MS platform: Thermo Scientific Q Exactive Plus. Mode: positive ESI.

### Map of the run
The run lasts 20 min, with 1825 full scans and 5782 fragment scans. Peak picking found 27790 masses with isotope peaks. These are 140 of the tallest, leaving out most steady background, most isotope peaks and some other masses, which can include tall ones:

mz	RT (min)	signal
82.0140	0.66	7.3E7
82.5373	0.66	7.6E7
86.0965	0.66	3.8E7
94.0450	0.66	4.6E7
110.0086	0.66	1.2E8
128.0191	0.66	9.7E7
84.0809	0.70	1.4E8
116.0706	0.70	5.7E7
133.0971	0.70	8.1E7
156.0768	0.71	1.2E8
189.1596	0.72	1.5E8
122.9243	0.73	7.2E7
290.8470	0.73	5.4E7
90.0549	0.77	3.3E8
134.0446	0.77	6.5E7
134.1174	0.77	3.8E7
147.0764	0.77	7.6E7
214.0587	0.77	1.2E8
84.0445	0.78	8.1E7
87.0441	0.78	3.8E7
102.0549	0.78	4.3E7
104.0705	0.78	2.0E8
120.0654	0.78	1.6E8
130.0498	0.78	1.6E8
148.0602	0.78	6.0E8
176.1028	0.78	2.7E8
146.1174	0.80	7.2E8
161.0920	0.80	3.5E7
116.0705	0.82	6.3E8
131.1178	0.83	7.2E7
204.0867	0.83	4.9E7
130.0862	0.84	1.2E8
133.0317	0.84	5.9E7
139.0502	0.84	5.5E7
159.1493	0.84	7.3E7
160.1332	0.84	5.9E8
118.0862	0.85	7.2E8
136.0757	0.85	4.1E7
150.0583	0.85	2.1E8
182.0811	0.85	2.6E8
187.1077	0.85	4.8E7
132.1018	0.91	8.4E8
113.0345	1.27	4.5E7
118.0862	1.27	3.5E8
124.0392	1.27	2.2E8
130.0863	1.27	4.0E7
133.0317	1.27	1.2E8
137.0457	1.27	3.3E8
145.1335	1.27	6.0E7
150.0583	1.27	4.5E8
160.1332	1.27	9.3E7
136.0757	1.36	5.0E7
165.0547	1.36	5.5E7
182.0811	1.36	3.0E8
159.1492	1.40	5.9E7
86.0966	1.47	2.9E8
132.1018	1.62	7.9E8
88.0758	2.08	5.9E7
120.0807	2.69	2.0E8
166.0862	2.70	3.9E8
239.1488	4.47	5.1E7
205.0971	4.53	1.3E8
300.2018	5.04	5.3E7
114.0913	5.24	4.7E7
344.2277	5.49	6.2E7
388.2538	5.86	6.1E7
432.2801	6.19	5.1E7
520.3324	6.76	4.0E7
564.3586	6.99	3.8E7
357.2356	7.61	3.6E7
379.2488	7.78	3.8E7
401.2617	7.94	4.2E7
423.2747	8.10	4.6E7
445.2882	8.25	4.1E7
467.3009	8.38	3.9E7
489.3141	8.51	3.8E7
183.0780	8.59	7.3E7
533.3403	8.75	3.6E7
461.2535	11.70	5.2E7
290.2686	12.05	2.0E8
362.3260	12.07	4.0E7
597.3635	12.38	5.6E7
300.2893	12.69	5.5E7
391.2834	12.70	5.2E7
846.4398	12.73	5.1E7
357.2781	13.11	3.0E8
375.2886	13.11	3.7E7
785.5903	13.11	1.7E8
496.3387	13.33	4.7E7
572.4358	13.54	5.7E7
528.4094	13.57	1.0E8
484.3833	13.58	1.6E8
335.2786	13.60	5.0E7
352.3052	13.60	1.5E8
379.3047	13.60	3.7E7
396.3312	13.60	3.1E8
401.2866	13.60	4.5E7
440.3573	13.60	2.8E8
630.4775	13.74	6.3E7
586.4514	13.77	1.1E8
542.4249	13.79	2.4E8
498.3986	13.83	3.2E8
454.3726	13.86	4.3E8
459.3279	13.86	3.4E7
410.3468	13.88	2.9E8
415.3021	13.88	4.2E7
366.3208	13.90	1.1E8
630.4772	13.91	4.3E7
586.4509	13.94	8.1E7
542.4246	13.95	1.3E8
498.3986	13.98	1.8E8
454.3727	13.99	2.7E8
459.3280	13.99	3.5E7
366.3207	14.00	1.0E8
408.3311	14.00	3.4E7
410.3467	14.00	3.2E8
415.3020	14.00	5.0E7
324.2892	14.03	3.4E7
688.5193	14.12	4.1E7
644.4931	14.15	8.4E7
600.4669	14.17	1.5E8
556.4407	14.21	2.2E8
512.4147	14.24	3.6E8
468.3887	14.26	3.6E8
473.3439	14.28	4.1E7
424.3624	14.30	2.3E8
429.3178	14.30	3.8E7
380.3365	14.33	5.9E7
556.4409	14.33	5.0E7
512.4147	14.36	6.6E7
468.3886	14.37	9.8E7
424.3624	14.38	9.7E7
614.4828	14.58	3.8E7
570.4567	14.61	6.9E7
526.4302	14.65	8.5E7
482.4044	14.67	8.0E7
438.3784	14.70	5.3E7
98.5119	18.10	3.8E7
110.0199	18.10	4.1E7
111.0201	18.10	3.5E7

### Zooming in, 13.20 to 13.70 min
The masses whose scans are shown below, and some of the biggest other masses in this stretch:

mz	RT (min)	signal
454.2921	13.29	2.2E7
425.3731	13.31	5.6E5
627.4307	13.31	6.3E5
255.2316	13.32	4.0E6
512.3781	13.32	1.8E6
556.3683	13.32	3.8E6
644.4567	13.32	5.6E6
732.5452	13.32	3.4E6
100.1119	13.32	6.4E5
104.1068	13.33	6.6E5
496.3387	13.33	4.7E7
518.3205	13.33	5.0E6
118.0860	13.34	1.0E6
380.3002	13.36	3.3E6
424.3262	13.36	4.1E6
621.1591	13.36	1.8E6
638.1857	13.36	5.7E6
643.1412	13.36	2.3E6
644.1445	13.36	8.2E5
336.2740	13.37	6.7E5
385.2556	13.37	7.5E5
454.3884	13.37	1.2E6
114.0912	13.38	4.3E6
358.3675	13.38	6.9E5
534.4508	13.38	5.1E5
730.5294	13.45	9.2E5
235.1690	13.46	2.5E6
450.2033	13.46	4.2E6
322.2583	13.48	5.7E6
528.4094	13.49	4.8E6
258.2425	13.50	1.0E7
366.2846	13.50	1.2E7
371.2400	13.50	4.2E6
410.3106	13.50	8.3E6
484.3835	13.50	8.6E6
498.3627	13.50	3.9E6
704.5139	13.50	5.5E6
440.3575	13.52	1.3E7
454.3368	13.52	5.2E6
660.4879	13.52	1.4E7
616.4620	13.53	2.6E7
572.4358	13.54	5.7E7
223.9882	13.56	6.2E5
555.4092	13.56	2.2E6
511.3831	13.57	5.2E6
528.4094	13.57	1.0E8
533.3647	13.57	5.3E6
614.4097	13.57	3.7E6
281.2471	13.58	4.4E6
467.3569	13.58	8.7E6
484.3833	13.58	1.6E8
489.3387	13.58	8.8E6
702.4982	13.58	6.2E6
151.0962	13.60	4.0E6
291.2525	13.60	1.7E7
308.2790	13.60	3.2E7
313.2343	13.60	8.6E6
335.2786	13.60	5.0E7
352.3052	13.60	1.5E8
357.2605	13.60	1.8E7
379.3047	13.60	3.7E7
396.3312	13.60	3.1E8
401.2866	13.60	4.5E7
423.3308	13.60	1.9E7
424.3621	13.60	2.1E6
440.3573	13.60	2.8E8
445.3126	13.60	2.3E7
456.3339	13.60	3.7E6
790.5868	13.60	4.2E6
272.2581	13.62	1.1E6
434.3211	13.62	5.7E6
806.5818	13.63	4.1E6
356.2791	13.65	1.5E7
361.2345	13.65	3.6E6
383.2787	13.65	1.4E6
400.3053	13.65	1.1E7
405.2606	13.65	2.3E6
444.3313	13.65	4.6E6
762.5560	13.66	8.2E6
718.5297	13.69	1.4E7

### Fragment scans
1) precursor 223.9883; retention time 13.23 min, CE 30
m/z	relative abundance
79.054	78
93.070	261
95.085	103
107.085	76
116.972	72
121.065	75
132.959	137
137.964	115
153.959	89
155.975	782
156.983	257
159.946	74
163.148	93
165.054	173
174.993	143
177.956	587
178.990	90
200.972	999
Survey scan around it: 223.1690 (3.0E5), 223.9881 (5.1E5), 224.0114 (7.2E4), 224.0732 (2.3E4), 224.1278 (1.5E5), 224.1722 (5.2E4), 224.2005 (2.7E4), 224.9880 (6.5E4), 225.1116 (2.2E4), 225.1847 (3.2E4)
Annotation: Likely inorganic or metal-containing ion. (p = 0.80)

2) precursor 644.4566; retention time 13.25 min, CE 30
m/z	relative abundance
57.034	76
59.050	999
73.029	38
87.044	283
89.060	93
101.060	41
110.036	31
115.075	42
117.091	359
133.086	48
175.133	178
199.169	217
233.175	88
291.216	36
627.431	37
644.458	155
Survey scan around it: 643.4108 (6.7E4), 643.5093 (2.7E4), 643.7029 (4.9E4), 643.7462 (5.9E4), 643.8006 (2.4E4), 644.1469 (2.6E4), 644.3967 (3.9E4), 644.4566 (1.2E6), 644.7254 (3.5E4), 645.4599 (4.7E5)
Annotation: C31H66NO12+; most likely C31H62O12 as [M+NH4]+. No structure assigned. (p = 0.78).
Peak formulas, by exact mass: 57.034 C3H5O+; 59.050 C3H7O+; 87.044 C4H7O2+; 89.060 C4H9O2+; 101.060 C5H9O2+; 115.075 C6H11O2+; 117.091 C6H13O2+; 175.133 C9H19O3+; 199.169 C12H23O2+; 233.175 C12H25O4+; 644.458 precursor

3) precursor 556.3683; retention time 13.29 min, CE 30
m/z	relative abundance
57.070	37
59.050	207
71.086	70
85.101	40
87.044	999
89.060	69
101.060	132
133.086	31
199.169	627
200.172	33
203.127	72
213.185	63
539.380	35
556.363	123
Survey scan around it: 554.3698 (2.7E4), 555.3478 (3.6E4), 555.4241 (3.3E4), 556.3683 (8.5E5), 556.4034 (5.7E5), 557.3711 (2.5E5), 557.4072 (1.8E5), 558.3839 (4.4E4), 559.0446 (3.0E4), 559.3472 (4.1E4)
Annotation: [M+NH4]+ of C26H50O11; best candidate, uncertain: CCCCCCCCCC(=O)OCCOCCOCCOCCOCCOCCOCCOCC(=O)O. (p = 0.54). Likely class: Carboxylic acids and derivatives.
Possible structures for C26H50O11 [M+NH4]+ (probability): CCCCCCCCCC(=O)OCCOCCOCCOCCOCCOCCOCCOCC(=O)O 54%; CCCCCCCC(=O)OCCOCCOCCOCCOCCOCCOCCOCCOC(C)=O 4%; none of these 42%
Peak formulas, by exact mass: 59.050 C3H7O+; 71.086 C5H11+; 85.101 C6H13+; 87.044 C4H7O2+; 89.060 C4H9O2+; 101.060 C5H9O2+; 199.169 C12H23O2+; 203.127 C10H19O4+; 213.185 C13H25O2+; 556.363 precursor

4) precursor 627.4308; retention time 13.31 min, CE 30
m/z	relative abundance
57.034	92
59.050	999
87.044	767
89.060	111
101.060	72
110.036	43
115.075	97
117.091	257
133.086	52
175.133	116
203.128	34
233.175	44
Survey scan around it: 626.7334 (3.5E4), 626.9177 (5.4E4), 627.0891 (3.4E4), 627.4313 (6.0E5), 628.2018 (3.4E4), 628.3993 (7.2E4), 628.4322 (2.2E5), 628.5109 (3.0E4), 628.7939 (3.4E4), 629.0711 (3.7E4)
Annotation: Comes out with scan 2, and together they fit one molecule, C31H62O12, as [M+NH4]+ there and [M+H]+ here. So this ion is probably C31H63O12+.
Peak formulas, by exact mass: 57.034 C3H5O+; 59.050 C3H7O+; 87.044 C4H7O2+; 89.060 C4H9O2+; 101.060 C5H9O2+; 115.075 C6H11O2+; 117.091 C6H13O2+; 175.133 C9H19O3+; 233.175 C12H25O4+

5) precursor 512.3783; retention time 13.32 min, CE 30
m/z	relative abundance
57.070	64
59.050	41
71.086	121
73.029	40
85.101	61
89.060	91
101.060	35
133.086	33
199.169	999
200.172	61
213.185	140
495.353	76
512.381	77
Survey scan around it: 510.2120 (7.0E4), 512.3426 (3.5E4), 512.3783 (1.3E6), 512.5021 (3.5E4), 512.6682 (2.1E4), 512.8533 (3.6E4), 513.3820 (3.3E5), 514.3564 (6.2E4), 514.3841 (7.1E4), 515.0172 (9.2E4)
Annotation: C25H54NO9+; most likely C25H50O9 as [M+NH4]+. No structure assigned. (p = 0.79).
Possible structures for C25H50O9 [M+NH4]+ (probability): CCCCCCCCCC(=O)OCCOCCOCCOCCOCCOCCOCCOC 10%; CCCCCCC(CC)C(=O)OCCOCCOCCOCCOCCOCCOCCOC (in silico) 4%; none of these 86%
Peak formulas, by exact mass: 57.070 C4H9+; 59.050 C3H7O+; 71.086 C5H11+; 73.029 C3H5O2+; 85.101 C6H13+; 89.060 C4H9O2+; 199.169 C12H23O2+; 213.185 C13H25O2+; 495.353 C25H51O9+ (NH3 lost); 512.381 precursor

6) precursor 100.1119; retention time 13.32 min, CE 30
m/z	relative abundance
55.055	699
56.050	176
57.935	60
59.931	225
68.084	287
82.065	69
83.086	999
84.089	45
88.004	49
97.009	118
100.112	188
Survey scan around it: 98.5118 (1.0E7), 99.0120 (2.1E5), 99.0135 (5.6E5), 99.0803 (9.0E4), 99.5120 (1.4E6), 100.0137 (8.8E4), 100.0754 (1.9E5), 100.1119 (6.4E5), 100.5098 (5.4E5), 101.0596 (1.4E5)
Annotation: [M+H]+ of C6H13N; best candidate, uncertain: Cyclohexylamine, NC1CCCCC1. This scan alone may not settle the call. (p = 0.55) The spectrum may be mixed.
Possible structures for C6H13N [M+H]+ (probability): Cyclohexylamine, NC1CCCCC1 55%; none of these 45%
Peak formulas, by exact mass: 55.055 C4H7+ (C2H7N lost); 56.050 C3H6N+ (C3H8 lost); 83.086 C6H11+ (NH3 lost); 100.112 precursor

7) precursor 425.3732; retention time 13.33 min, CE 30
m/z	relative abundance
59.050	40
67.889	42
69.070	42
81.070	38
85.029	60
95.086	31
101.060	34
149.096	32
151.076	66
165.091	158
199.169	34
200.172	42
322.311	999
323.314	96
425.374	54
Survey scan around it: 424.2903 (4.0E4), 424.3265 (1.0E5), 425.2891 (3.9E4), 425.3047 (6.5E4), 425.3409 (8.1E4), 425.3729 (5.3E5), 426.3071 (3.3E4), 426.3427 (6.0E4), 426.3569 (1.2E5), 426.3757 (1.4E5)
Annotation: [M+H]+ of C25H48N2O3; a weak lead is CCCCCCCCC=CCCCCCCCC(=O)NCCC[N+](C)(C)CC(=O)[O-] or something close to it. (p = 0.58). Likely class: Carboxylic acids and derivatives.
Peak formulas, by exact mass: 69.070 C5H9+; 85.029 C4H5O2+; 151.076 C9H11O2+; 165.091 C10H13O2+; 322.311 C21H40NO+; 425.374 precursor

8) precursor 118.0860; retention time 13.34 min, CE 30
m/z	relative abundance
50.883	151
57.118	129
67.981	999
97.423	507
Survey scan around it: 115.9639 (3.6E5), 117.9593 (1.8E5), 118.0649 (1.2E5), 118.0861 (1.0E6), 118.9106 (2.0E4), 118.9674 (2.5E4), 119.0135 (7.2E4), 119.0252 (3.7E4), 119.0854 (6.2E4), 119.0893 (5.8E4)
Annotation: Tentative composition C5H12NO2+. This scan alone may not settle the call. Much of the strong signal is not assigned to this ion.

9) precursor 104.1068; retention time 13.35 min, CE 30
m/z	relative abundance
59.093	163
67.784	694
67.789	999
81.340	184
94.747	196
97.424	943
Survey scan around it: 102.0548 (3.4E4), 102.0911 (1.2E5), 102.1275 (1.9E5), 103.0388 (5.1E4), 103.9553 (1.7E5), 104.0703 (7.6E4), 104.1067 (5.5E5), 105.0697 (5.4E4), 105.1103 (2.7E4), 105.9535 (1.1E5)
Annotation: Ion formula C5H14NO+; adduct and structure open. Possibly formed in the source. Much of the strong signal is not assigned to this ion.

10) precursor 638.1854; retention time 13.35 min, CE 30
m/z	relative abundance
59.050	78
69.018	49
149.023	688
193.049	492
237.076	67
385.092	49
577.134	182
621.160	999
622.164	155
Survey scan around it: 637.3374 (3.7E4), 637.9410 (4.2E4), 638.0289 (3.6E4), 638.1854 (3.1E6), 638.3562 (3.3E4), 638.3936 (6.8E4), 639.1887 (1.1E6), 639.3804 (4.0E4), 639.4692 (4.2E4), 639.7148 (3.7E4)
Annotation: C32H32NO13+; most likely C32H28O13 as [M+NH4]+. No structure assigned. (p = 0.75).
Possible structures for C32H28O13 [M+NH4]+ (probability): O=C1OCCOCCOC(=O)c2ccc(cc2)C(=O)OCCOC(=O)c2ccc(cc2)C(=O)OCCOC(=O)c2ccc1cc2 49%; none of these 51%
Peak formulas, by exact mass: 59.050 C3H7O+; 149.023 C8H5O3+; 193.049 C10H9O4+; 237.076 C12H13O5+; 385.092 C20H17O8+; 577.134 C30H25O12+ (C2H7NO lost); 621.160 C32H29O13+ (NH3 lost)

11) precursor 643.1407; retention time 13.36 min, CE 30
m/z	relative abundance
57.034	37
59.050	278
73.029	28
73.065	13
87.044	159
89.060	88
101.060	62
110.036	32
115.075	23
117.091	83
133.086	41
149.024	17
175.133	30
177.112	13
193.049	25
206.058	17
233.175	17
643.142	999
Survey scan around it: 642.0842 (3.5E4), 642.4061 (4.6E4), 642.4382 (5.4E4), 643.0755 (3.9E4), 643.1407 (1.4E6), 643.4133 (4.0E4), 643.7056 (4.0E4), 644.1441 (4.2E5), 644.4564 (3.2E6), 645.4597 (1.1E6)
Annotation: Appears at about the same time as scan 10, and the two masses fit one molecule, C32H28O13, as [M+NH4]+ there and [M+Na]+ here. The ion is then C32H28NaO13+.
Peak formulas, by exact mass: 57.034 C3H5O+; 59.050 C3H7O+; 73.029 C3H5O2+; 73.065 C4H9O+; 87.044 C4H7O2+; 89.060 C4H9O2+; 101.060 C5H9O2+; 110.036 C6H6O2+•; 115.075 C6H11O2+; 117.091 C6H13O2+; 149.024 C8H5O3+; 177.112 C8H17O4+; 193.049 C10H9O4+; 643.142 precursor

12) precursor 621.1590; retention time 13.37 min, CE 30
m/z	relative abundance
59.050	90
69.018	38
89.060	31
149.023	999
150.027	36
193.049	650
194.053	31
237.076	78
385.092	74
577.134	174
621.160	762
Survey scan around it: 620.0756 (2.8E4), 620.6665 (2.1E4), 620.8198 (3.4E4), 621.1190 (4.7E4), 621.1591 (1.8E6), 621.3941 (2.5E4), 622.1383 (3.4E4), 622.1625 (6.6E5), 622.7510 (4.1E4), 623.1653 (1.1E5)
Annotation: Comes out with scan 10, and together they fit one molecule, C32H28O13, as [M+NH4]+ there and [M+H]+ here. [M+H]+ of C32H28O13; best candidate, uncertain: O=C1OCCOCCOC(=O)c2ccc(cc2)C(=O)OCCOC(=O)c2ccc(cc2)C(=O)OCCOC(=O)c2ccc1cc2. (p = 0.55).
Possible structures for C32H28O13 [M+H]+ (probability): O=C1OCCOCCOC(=O)c2ccc(cc2)C(=O)OCCOC(=O)c2ccc(cc2)C(=O)OCCOC(=O)c2ccc1cc2 55%; none of these 45%
Peak formulas, by exact mass: 59.050 C3H7O+; 149.023 C8H5O3+; 193.049 C10H9O4+; 237.076 C12H13O5+; 385.092 C20H17O8+; 577.134 C30H25O12+ (C2H4O lost); 621.160 precursor

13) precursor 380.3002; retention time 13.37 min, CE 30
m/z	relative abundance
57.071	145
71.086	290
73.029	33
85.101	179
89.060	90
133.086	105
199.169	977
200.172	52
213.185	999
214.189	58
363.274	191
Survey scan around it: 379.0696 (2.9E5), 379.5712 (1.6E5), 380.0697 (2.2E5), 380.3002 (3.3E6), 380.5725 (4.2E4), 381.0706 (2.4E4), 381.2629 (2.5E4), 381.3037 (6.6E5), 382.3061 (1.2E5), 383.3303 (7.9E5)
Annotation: Ion formula C19H42NO6+; adduct and structure open. (p = 0.96). Likely class: Fatty Acyls.
Peak formulas, by exact mass: 57.071 C4H9+; 71.086 C5H11+; 85.101 C6H13+; 89.060 C4H9O2+; 199.169 C12H23O2+; 363.274 C19H39O6+ (NH3 lost)

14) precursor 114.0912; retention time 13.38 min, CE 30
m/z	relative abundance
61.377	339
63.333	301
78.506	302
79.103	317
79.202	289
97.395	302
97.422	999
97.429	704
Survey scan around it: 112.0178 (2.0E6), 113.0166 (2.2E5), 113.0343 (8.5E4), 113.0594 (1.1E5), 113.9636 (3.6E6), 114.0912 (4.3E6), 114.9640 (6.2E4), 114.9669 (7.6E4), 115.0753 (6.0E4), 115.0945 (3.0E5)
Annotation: Ion formula C6H12NO+; adduct and structure open. This scan alone may not settle the call. Much of the strong signal is not assigned to this ion.

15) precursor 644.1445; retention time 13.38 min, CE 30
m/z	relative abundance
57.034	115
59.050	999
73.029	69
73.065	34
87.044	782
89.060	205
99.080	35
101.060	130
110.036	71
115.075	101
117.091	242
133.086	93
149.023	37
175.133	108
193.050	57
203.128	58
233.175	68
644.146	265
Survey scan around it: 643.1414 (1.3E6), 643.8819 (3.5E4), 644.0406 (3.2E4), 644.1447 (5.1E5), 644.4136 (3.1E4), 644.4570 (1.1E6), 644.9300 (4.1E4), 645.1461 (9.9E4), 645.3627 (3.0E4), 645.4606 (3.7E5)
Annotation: By mass alone: 117.091 C6H13O2+, 115.075 C6H11O2+, 101.060 C5H9O2+, 89.060 C4H9O2+, 87.044 C4H7O2+, 73.029 C3H5O2+, 59.050 C3H7O+, 57.034 C3H5O+. The spectrum may be mixed.

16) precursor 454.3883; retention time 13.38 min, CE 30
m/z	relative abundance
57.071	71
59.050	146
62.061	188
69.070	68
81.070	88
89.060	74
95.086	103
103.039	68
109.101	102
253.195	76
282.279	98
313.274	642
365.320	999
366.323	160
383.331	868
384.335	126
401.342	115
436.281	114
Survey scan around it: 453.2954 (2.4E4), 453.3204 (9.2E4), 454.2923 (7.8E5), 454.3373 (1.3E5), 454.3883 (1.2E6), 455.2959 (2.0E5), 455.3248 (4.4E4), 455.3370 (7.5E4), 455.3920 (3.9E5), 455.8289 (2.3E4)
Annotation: [M+NH4]+ of C27H48O4; a weak lead is 5beta-cholestane-3alpha,7alpha,12alpha,26-tetrol, CC(CO)CCCC(C)C1CCC2C3C(O)CC4CC(O)CCC4(C)C3CC(O)C12C or something close to it. (p = 0.50).
Peak formulas, by exact mass: 57.071 C4H9+; 59.050 C3H7O+; 69.070 C5H9+; 81.070 C6H9+; 95.086 C7H11+; 103.039 C4H7O3+; 109.101 C8H13+; 282.279 C18H36NO+; 313.274 C19H37O3+; 365.320 C27H41+; 383.331 C27H43O+; 401.342 C27H45O2+ (2 H2O + NH3 lost)

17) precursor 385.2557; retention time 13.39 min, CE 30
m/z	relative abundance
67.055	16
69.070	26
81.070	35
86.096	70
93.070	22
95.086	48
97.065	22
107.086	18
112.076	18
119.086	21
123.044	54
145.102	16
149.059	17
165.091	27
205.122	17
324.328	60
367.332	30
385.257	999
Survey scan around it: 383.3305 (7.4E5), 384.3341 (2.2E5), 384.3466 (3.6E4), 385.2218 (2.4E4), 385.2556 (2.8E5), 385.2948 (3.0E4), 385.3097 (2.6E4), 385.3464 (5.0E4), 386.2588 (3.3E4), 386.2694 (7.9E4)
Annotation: By mass alone: 145.102 C11H13+, 119.086 C9H11+, 112.076 C6H10NO+, 107.086 C8H11+, 97.065 C6H9O+, 95.086 C7H11+, 93.070 C7H9+, 86.096 C5H12N+, 81.070 C6H9+, 69.070 C5H9+, 67.055 C5H7+.

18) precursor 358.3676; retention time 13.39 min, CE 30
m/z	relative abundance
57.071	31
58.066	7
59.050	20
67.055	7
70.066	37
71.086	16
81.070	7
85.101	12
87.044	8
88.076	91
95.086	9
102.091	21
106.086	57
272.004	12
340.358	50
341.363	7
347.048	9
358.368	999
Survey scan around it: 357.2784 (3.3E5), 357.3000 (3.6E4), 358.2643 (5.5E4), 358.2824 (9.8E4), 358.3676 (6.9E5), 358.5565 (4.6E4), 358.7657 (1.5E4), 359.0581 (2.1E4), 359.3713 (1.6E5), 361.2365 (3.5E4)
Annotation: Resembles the [M+H]+ spectrum of Lauryldiethanolamine (CCCCCCCCCCCCN(CCO)CCO, m/z 274.2741); the precursor differs by +C6H12. So [M+H]+ of C22H47NO2. The link is tentative.
Peak formulas, by exact mass: 57.071 C4H9+; 58.066 C3H8N+; 70.066 C4H8N+; 71.086 C5H11+; 85.101 C6H13+; 88.076 C4H10NO+; 102.091 C5H12NO+; 106.086 C4H12NO2+; 340.358 C22H46NO+ (H2O lost); 358.368 precursor

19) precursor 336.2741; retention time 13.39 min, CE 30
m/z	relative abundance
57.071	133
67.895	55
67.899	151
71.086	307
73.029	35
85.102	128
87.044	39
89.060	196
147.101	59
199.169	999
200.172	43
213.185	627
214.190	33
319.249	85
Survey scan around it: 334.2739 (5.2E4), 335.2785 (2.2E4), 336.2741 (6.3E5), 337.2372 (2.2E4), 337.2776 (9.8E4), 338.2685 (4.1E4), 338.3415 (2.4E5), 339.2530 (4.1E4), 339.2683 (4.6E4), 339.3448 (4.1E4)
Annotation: C17H38NO5+; most likely C17H34O5 as [M+NH4]+. No structure assigned. Much of the strong signal is not assigned to this ion.

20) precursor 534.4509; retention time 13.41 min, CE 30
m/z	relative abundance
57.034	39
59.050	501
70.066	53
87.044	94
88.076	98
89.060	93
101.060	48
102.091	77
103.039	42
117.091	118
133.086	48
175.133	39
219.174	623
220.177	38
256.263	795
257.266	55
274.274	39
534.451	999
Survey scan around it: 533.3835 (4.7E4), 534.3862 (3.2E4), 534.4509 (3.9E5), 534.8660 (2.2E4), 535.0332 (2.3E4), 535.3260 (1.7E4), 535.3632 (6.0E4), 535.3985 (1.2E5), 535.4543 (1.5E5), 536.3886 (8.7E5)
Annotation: The ion is best explained as C33H60NO4+.
Peak formulas, by exact mass: 57.034 C3H5O+; 59.050 C3H7O+; 87.044 C4H7O2+; 101.060 C5H9O2+; 103.039 C4H7O3+; 117.091 C6H13O2+; 175.133 C9H19O3+; 219.174 C15H23O+; 256.263 C16H34NO+; 274.274 C16H36NO2+; 534.451 precursor

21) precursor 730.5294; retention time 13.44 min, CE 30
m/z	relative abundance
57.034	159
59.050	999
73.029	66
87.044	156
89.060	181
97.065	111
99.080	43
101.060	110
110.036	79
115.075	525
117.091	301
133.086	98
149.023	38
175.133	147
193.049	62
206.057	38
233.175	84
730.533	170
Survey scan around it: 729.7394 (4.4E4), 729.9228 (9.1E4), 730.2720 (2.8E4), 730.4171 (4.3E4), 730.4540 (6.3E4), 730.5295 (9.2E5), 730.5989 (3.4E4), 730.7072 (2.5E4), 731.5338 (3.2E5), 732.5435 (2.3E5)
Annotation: C36H76NO13+; most likely C36H72O13 as [M+NH4]+. No structure assigned. (p = 0.78).
Possible structures for C36H72O13 [M+NH4]+ (probability): CC(O)COC(C)COC(C)COC(C)COC(C)COC(C)COC(C)COC(C)COC(C)COC(C)COC(C)COCC1CO1 (in silico) 11%; CC(CO)OCC(C)OCC(C)OCC(C)OCC(C)OCC(C)OCC(C)OCC(C)OCC(C)OCC(C)OCC(C)OCC1CO1 (in silico) 3%; none of these 86%
Peak formulas, by exact mass: 57.034 C3H5O+; 59.050 C3H7O+; 73.029 C3H5O2+; 87.044 C4H7O2+; 89.060 C4H9O2+; 97.065 C6H9O+; 99.080 C6H11O+; 101.060 C5H9O2+; 115.075 C6H11O2+; 117.091 C6H13O2+; 175.133 C9H19O3+; 193.049 C10H9O4+; 233.175 C12H25O4+; 730.533 precursor

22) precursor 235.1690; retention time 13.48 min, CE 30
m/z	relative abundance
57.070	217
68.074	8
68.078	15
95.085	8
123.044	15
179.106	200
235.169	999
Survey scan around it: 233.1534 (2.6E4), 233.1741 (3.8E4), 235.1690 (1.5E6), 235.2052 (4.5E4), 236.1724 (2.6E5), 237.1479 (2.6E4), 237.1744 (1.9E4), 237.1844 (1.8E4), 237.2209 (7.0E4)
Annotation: Ion formula C15H23O2+; adduct and structure open. (p = 1.00).
Peak formulas, by exact mass: 57.070 C4H9+; 123.044 C7H7O2+; 179.106 C11H15O2+ (C4H8 lost); 235.169 precursor

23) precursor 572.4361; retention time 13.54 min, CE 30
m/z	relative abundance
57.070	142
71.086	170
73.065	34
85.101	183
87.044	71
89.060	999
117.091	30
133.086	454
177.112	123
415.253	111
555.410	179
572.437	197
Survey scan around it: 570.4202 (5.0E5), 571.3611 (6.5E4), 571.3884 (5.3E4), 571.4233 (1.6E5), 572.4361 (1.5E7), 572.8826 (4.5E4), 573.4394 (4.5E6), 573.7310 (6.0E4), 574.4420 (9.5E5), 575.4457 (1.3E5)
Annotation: [M+NH4]+ of C28H58O10; a weak lead is CCCCCCCCCCOCCOCCOCCOCCOCCOCCOCCOCCOCCO or something close to it. (p = 0.53). Likely class: Organooxygen compounds.
Peak formulas, by exact mass: 57.070 C4H9+; 71.086 C5H11+; 85.101 C6H13+; 87.044 C4H7O2+; 89.060 C4H9O2+; 177.112 C8H17O4+; 415.253 C18H39O10+; 555.410 C28H59O10+ (NH3 lost); 572.437 precursor

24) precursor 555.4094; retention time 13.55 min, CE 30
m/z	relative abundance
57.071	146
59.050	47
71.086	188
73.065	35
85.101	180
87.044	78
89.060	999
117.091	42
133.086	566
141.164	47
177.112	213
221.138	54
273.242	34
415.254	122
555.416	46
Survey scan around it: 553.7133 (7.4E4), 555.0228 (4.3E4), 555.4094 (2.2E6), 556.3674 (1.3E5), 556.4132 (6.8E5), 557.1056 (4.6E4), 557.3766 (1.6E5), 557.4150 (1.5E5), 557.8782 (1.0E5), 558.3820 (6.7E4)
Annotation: Comes out with scan 23, and together they fit one molecule, C28H58O10, as [M+NH4]+ there and [M+H]+ here. [M+H]+ of C28H58O10; a weak lead is CCCCCCCCCCOCCOCCOCCOCCOCCOCCOCCOCCOCCO or something close to it. (p = 0.51). Likely class: Organooxygen compounds.
Peak formulas, by exact mass: 57.071 C4H9+; 59.050 C3H7O+; 71.086 C5H11+; 85.101 C6H13+; 87.044 C4H7O2+; 89.060 C4H9O2+; 117.091 C6H13O2+; 141.164 C10H21+; 177.112 C8H17O4+; 221.138 C10H21O5+; 415.254 C18H39O10+; 555.416 precursor

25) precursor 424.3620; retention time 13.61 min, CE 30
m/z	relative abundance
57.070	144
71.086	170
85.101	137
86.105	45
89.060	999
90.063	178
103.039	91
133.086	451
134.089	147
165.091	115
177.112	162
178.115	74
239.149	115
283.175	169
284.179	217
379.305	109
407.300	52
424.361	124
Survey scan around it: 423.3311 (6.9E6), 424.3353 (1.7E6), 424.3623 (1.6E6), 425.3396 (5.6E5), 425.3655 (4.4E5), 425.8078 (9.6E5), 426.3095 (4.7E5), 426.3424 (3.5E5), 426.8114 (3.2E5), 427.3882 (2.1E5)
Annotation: [M+NH4]+ of C22H46O6; a weak lead is Laureth-5, CCCCCCCCCCCCOCCOCCOCCOCCOCCO or something close to it. (p = 0.63) Likely class: Organooxygen compounds. This scan alone may not settle the call. The spectrum may be mixed.
Peak formulas, by exact mass: 57.070 C4H9+; 71.086 C5H11+; 85.101 C6H13+; 103.039 C4H7O3+; 165.091 C10H13O2+; 239.149 C10H23O6+; 379.305 C20H43O6+ (C2H7N lost); 424.361 precursor

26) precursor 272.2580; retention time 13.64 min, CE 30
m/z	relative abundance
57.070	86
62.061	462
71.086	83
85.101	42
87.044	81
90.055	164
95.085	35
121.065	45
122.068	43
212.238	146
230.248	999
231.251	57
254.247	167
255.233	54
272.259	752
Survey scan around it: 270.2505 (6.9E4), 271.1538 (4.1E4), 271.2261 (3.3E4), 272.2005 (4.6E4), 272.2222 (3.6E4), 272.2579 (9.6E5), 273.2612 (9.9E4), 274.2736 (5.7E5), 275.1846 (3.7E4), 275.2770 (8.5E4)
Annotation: Level 3: NAE 14:0 | C16H33NO2 | [M+H]+.
Peak formulas, by exact mass: 57.070 C4H9+; 62.061 C2H8NO+; 71.086 C5H11+; 85.101 C6H13+; 87.044 C4H7O2+; 90.055 C3H8NO2+; 212.238 C14H30N+ (C2H4O2 lost); 230.248 C14H32NO+ (C2H2O lost); 254.247 C16H32NO+ (H2O lost); 255.233 C16H31O2+ (NH3 lost); 272.259 precursor

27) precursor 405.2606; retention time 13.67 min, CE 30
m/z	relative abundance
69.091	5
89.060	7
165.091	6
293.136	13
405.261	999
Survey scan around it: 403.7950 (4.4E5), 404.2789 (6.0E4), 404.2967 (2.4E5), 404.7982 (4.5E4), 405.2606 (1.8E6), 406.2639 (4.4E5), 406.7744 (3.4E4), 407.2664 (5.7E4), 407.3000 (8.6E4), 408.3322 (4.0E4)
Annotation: Ion formula C22H38NaO5+; adduct and structure open. (p = 0.92).
Peak formulas, by exact mass: 165.091 C10H13O2+; 293.136 C14H22NaO5+; 405.261 precursor

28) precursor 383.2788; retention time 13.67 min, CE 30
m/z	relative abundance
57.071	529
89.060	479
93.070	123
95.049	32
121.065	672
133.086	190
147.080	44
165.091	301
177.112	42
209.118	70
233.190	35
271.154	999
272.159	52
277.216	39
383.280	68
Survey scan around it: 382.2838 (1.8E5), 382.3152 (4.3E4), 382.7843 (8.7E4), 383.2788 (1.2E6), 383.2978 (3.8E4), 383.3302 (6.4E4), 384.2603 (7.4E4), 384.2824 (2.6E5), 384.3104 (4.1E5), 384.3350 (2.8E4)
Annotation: Appears at about the same time as scan 27, and together they fit one molecule, C22H38O5, as [M+Na]+ there and [M+H]+ here. [M+H]+ of C22H38O5, probably Triton X-45(n=4), CC(C)(C)CC(C)(C)c1ccc(OCCOCCOCCOCCO)cc1. (p = 0.77). Likely class: Benzene and substituted derivatives.
Possible structures for C22H38O5 [M+H]+ (probability): Triton X-45(n=4), CC(C)(C)CC(C)(C)c1ccc(OCCOCCOCCOCCO)cc1 77%; none of these 23%
Peak formulas, by exact mass: 57.071 C4H9+; 93.070 C7H9+; 121.065 C8H9O+; 147.080 C10H11O+; 165.091 C10H13O2+; 209.118 C12H17O3+; 271.154 C14H23O5+; 383.280 precursor

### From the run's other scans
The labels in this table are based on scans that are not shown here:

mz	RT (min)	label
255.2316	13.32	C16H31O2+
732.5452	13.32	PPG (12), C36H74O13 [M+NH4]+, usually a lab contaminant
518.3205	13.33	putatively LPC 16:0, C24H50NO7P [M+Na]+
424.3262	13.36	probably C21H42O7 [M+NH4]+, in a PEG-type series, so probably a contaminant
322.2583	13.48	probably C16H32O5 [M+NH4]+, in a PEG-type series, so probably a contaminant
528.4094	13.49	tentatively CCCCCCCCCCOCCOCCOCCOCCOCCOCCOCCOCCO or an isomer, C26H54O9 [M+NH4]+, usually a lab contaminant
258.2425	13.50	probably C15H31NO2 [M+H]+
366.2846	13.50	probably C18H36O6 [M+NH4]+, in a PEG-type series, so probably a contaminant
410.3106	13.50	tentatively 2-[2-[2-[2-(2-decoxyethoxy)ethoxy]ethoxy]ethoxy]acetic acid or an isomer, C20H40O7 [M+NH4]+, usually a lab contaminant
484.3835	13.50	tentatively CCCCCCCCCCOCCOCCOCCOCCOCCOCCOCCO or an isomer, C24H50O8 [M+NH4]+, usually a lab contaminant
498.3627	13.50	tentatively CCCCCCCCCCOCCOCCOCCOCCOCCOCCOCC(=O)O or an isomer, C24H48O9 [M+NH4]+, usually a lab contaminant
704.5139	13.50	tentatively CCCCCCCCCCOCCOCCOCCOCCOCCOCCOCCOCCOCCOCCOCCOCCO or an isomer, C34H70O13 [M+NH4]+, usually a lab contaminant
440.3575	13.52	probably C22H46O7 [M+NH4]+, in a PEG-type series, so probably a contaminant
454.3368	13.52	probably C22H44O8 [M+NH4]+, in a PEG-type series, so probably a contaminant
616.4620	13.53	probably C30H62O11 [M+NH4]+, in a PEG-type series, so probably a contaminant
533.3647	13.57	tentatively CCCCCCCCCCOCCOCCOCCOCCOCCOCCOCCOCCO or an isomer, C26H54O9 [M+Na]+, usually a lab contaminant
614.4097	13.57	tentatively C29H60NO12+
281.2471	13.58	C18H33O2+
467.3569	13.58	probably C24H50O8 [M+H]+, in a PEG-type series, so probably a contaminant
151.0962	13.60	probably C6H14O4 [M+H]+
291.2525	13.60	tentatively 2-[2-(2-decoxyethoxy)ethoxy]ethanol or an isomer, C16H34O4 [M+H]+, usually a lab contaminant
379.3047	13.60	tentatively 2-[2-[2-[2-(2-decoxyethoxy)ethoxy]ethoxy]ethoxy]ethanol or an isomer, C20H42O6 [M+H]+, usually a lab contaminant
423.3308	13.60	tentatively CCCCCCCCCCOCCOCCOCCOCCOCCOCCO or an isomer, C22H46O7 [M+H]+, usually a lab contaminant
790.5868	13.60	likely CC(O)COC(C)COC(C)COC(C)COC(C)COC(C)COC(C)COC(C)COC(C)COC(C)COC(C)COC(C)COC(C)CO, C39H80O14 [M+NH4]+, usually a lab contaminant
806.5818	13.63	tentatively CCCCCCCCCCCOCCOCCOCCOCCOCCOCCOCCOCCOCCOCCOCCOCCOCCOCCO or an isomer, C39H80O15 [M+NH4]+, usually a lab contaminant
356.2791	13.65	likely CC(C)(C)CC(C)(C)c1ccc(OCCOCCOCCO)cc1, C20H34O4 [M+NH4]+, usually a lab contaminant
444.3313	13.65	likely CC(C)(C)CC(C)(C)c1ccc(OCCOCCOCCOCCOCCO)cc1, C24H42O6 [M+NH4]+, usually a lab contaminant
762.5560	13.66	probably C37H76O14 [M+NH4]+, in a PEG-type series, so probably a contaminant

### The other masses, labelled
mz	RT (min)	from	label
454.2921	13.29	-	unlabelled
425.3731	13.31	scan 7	tentatively CCCCCCCCC=CCCCCCCCC(=O)NCCC[N+](C)(C)CC(=O)[O-] or an isomer, C25H48N2O3 [M+H]+, usually a lab contaminant
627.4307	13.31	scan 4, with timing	probably [M+H]+ of the molecule that gives 644.4567 (C31H62O12), in a PEG-type series, so probably a contaminant
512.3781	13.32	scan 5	probably C25H50O9 [M+NH4]+
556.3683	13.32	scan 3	tentatively CCCCCCCCCC(=O)OCCOCCOCCOCCOCCOCCOCCOCC(=O)O, C26H50O11 [M+NH4]+, usually a lab contaminant
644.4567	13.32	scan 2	probably C31H62O12 [M+NH4]+, in a PEG-type series, so probably a contaminant
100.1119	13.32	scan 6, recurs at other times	tentatively Cyclohexylamine, C6H13N [M+H]+ (the spectrum may be mixed), usually a lab contaminant (perhaps background, or a peak's tail)
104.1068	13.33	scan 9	probably C5H14NO+ (the spectrum may be mixed)
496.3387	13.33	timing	probably [M+H]+ of the molecule that gives 518.3205 (putatively LPC 16:0)
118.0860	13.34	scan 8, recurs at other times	tentatively C5H12NO2+ (the spectrum may be mixed) (perhaps background, or a peak's tail)
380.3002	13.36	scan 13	C19H42NO6+, in a PEG-type series, so probably a contaminant
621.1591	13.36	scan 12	tentatively O=C1OCCOCCOC(=O)c2ccc(cc2)C(=O)OCCOC(=O)c2ccc(cc2)C(=O)OCCOC(=O)c2ccc1cc2, C32H28O13 [M+H]+, usually a lab contaminant
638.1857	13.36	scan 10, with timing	probably [M+NH4]+ of the molecule that gives 621.1591 (C32H28O13), usually a lab contaminant
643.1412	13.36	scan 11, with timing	probably [M+Na]+ of the molecule that gives 621.1591 (C32H28O13), usually a lab contaminant
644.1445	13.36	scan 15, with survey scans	probably an isotope peak of 643.1412
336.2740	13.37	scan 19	probably C17H34O5 [M+NH4]+ (the spectrum may be mixed)
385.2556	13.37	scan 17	unlabelled
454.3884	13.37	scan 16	tentatively 5beta-cholestane-3alpha,7alpha,12alpha,26-tetrol or an isomer, C27H48O4 [M+NH4]+
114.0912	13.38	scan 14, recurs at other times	probably C6H12NO+ (the spectrum may be mixed) (perhaps background, or a peak's tail)
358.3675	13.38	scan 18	probably C22H47NO2 [M+H]+
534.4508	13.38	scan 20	C33H60NO4+
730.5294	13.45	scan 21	probably C36H72O13 [M+NH4]+
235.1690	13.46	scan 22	C15H23O2+
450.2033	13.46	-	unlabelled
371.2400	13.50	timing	probably [M+Na]+ of the molecule that gives 366.2846 (C18H36O6), in a PEG-type series, so probably a contaminant
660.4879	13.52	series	probably an ethoxylated polymer, one of a series with steps of C2H4O
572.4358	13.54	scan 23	tentatively CCCCCCCCCCOCCOCCOCCOCCOCCOCCOCCOCCOCCO or an isomer, C28H58O10 [M+NH4]+, usually a lab contaminant
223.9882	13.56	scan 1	probably an inorganic or metal-containing ion
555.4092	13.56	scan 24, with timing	probably [M+H]+ of the molecule that gives 572.4358 (tentatively CCCCCCCCCCOCCOCCOCCOCCOCCOCCOCCOCCOCCO or an isomer), usually a lab contaminant
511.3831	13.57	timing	probably [M+H]+ of the molecule that gives 533.3647 (tentatively CCCCCCCCCCOCCOCCOCCOCCOCCOCCOCCOCCO or an isomer), usually a lab contaminant
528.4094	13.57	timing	probably [M+NH4]+ of the molecule that gives 533.3647 (tentatively CCCCCCCCCCOCCOCCOCCOCCOCCOCCOCCOCCO or an isomer), usually a lab contaminant
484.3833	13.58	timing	probably [M+NH4]+ of the molecule that gives 467.3569 (C24H50O8), in a PEG-type series, so probably a contaminant
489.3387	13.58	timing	probably [M+Na]+ of the molecule that gives 467.3569 (C24H50O8), in a PEG-type series, so probably a contaminant
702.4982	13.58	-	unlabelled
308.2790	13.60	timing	probably [M+NH4]+ of the molecule that gives 291.2525 (tentatively 2-[2-(2-decoxyethoxy)ethoxy]ethanol or an isomer), usually a lab contaminant
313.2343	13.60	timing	probably [M+Na]+ of the molecule that gives 291.2525 (tentatively 2-[2-(2-decoxyethoxy)ethoxy]ethanol or an isomer), usually a lab contaminant
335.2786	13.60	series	probably an ethoxylated polymer, one of a series with steps of C2H4O
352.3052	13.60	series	probably an ethoxylated polymer, one of a series with steps of C2H4O
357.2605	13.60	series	probably an ethoxylated polymer, one of a series with steps of C2H4O
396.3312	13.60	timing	probably [M+NH4]+ of the molecule that gives 379.3047 (C20H42O6), usually a lab contaminant
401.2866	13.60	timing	probably [M+Na]+ of the molecule that gives 379.3047 (C20H42O6), usually a lab contaminant
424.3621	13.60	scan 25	tentatively Laureth-5 or an isomer, C22H46O6 [M+NH4]+ (the spectrum may be mixed), usually a lab contaminant
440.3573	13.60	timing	probably [M+NH4]+ of the molecule that gives 423.3308 (tentatively CCCCCCCCCCOCCOCCOCCOCCOCCOCCO or an isomer), usually a lab contaminant
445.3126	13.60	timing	probably [M+Na]+ of the molecule that gives 423.3308 (tentatively CCCCCCCCCCOCCOCCOCCOCCOCCOCCO or an isomer), usually a lab contaminant
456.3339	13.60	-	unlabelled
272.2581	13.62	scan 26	NAE 14:0, C16H33NO2 [M+H]+
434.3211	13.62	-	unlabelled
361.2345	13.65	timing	probably [M+Na]+ of the molecule that gives 356.2791 (likely CC(C)(C)CC(C)(C)c1ccc(OCCOCCOCCO)cc1), usually a lab contaminant
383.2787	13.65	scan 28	likely Triton X-45(n=4), C22H38O5 [M+H]+, usually a lab contaminant
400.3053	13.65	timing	probably [M+NH4]+ of the molecule that gives 383.2787 (likely Triton X-45(n=4)), usually a lab contaminant
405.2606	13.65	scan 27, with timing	probably [M+Na]+ of the molecule that gives 383.2787 (likely Triton X-45(n=4)), usually a lab contaminant
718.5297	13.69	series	probably an ethoxylated polymer, one of a series with steps of C2H4O

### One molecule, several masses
- At 13.32 min, 2 masses probably come from one molecule, C31H62O12, in a PEG-type series, so probably a contaminant: 644.4567 [M+NH4]+ and 627.4307 [M+H]+.
- At 13.33 min, 2 masses probably come from one molecule, putatively LPC 16:0 (C24H50NO7P): 518.3205 [M+Na]+ and 496.3387 [M+H]+.
- At 13.36 min, 3 masses probably come from one molecule, tentatively O=C1OCCOCCOC(=O)c2ccc(cc2)C(=O)OCCOC(=O)c2ccc(cc2)C(=O)OCCOC(=O)c2ccc1cc2 (C32H28O13), usually a lab contaminant: 621.1591 [M+H]+, 643.1412 [M+Na]+ and 638.1857 [M+NH4]+.
- At 13.50 min, 2 masses probably come from one molecule, C18H36O6, in a PEG-type series, so probably a contaminant: 366.2846 [M+NH4]+ and 371.2400 [M+Na]+.
- At 13.54 min, 2 masses probably come from one molecule, tentatively CCCCCCCCCCOCCOCCOCCOCCOCCOCCOCCOCCOCCO or an isomer (C28H58O10), usually a lab contaminant: 572.4358 [M+NH4]+ and 555.4092 [M+H]+.
- At 13.57 min, 3 masses probably come from one molecule, tentatively CCCCCCCCCCOCCOCCOCCOCCOCCOCCOCCOCCO or an isomer (C26H54O9), usually a lab contaminant: 533.3647 [M+Na]+, 511.3831 [M+H]+ and 528.4094 [M+NH4]+.
- At 13.58 min, 3 masses probably come from one molecule, C24H50O8, in a PEG-type series, so probably a contaminant: 467.3569 [M+H]+, 489.3387 [M+Na]+ and 484.3833 [M+NH4]+.
- At 13.60 min, 3 masses probably come from one molecule, tentatively 2-[2-[2-[2-(2-decoxyethoxy)ethoxy]ethoxy]ethoxy]ethanol or an isomer (C20H42O6), usually a lab contaminant: 379.3047 [M+H]+, 401.2866 [M+Na]+ and 396.3312 [M+NH4]+.
- At 13.60 min, 3 masses probably come from one molecule, tentatively CCCCCCCCCCOCCOCCOCCOCCOCCOCCO or an isomer (C22H46O7), usually a lab contaminant: 423.3308 [M+H]+, 445.3126 [M+Na]+ and 440.3573 [M+NH4]+.
- At 13.60 min, 3 masses probably come from one molecule, tentatively 2-[2-(2-decoxyethoxy)ethoxy]ethanol or an isomer (C16H34O4), usually a lab contaminant: 291.2525 [M+H]+, 313.2343 [M+Na]+ and 308.2790 [M+NH4]+.
- At 13.65 min, 3 masses probably come from one molecule, likely Triton X-45(n=4) (C22H38O5), usually a lab contaminant: 383.2787 [M+H]+, 405.2606 [M+Na]+ and 400.3053 [M+NH4]+.
- At 13.65 min, 2 masses probably come from one molecule, likely CC(C)(C)CC(C)(C)c1ccc(OCCOCCOCCO)cc1 (C20H34O4), usually a lab contaminant: 356.2791 [M+NH4]+ and 361.2345 [M+Na]+.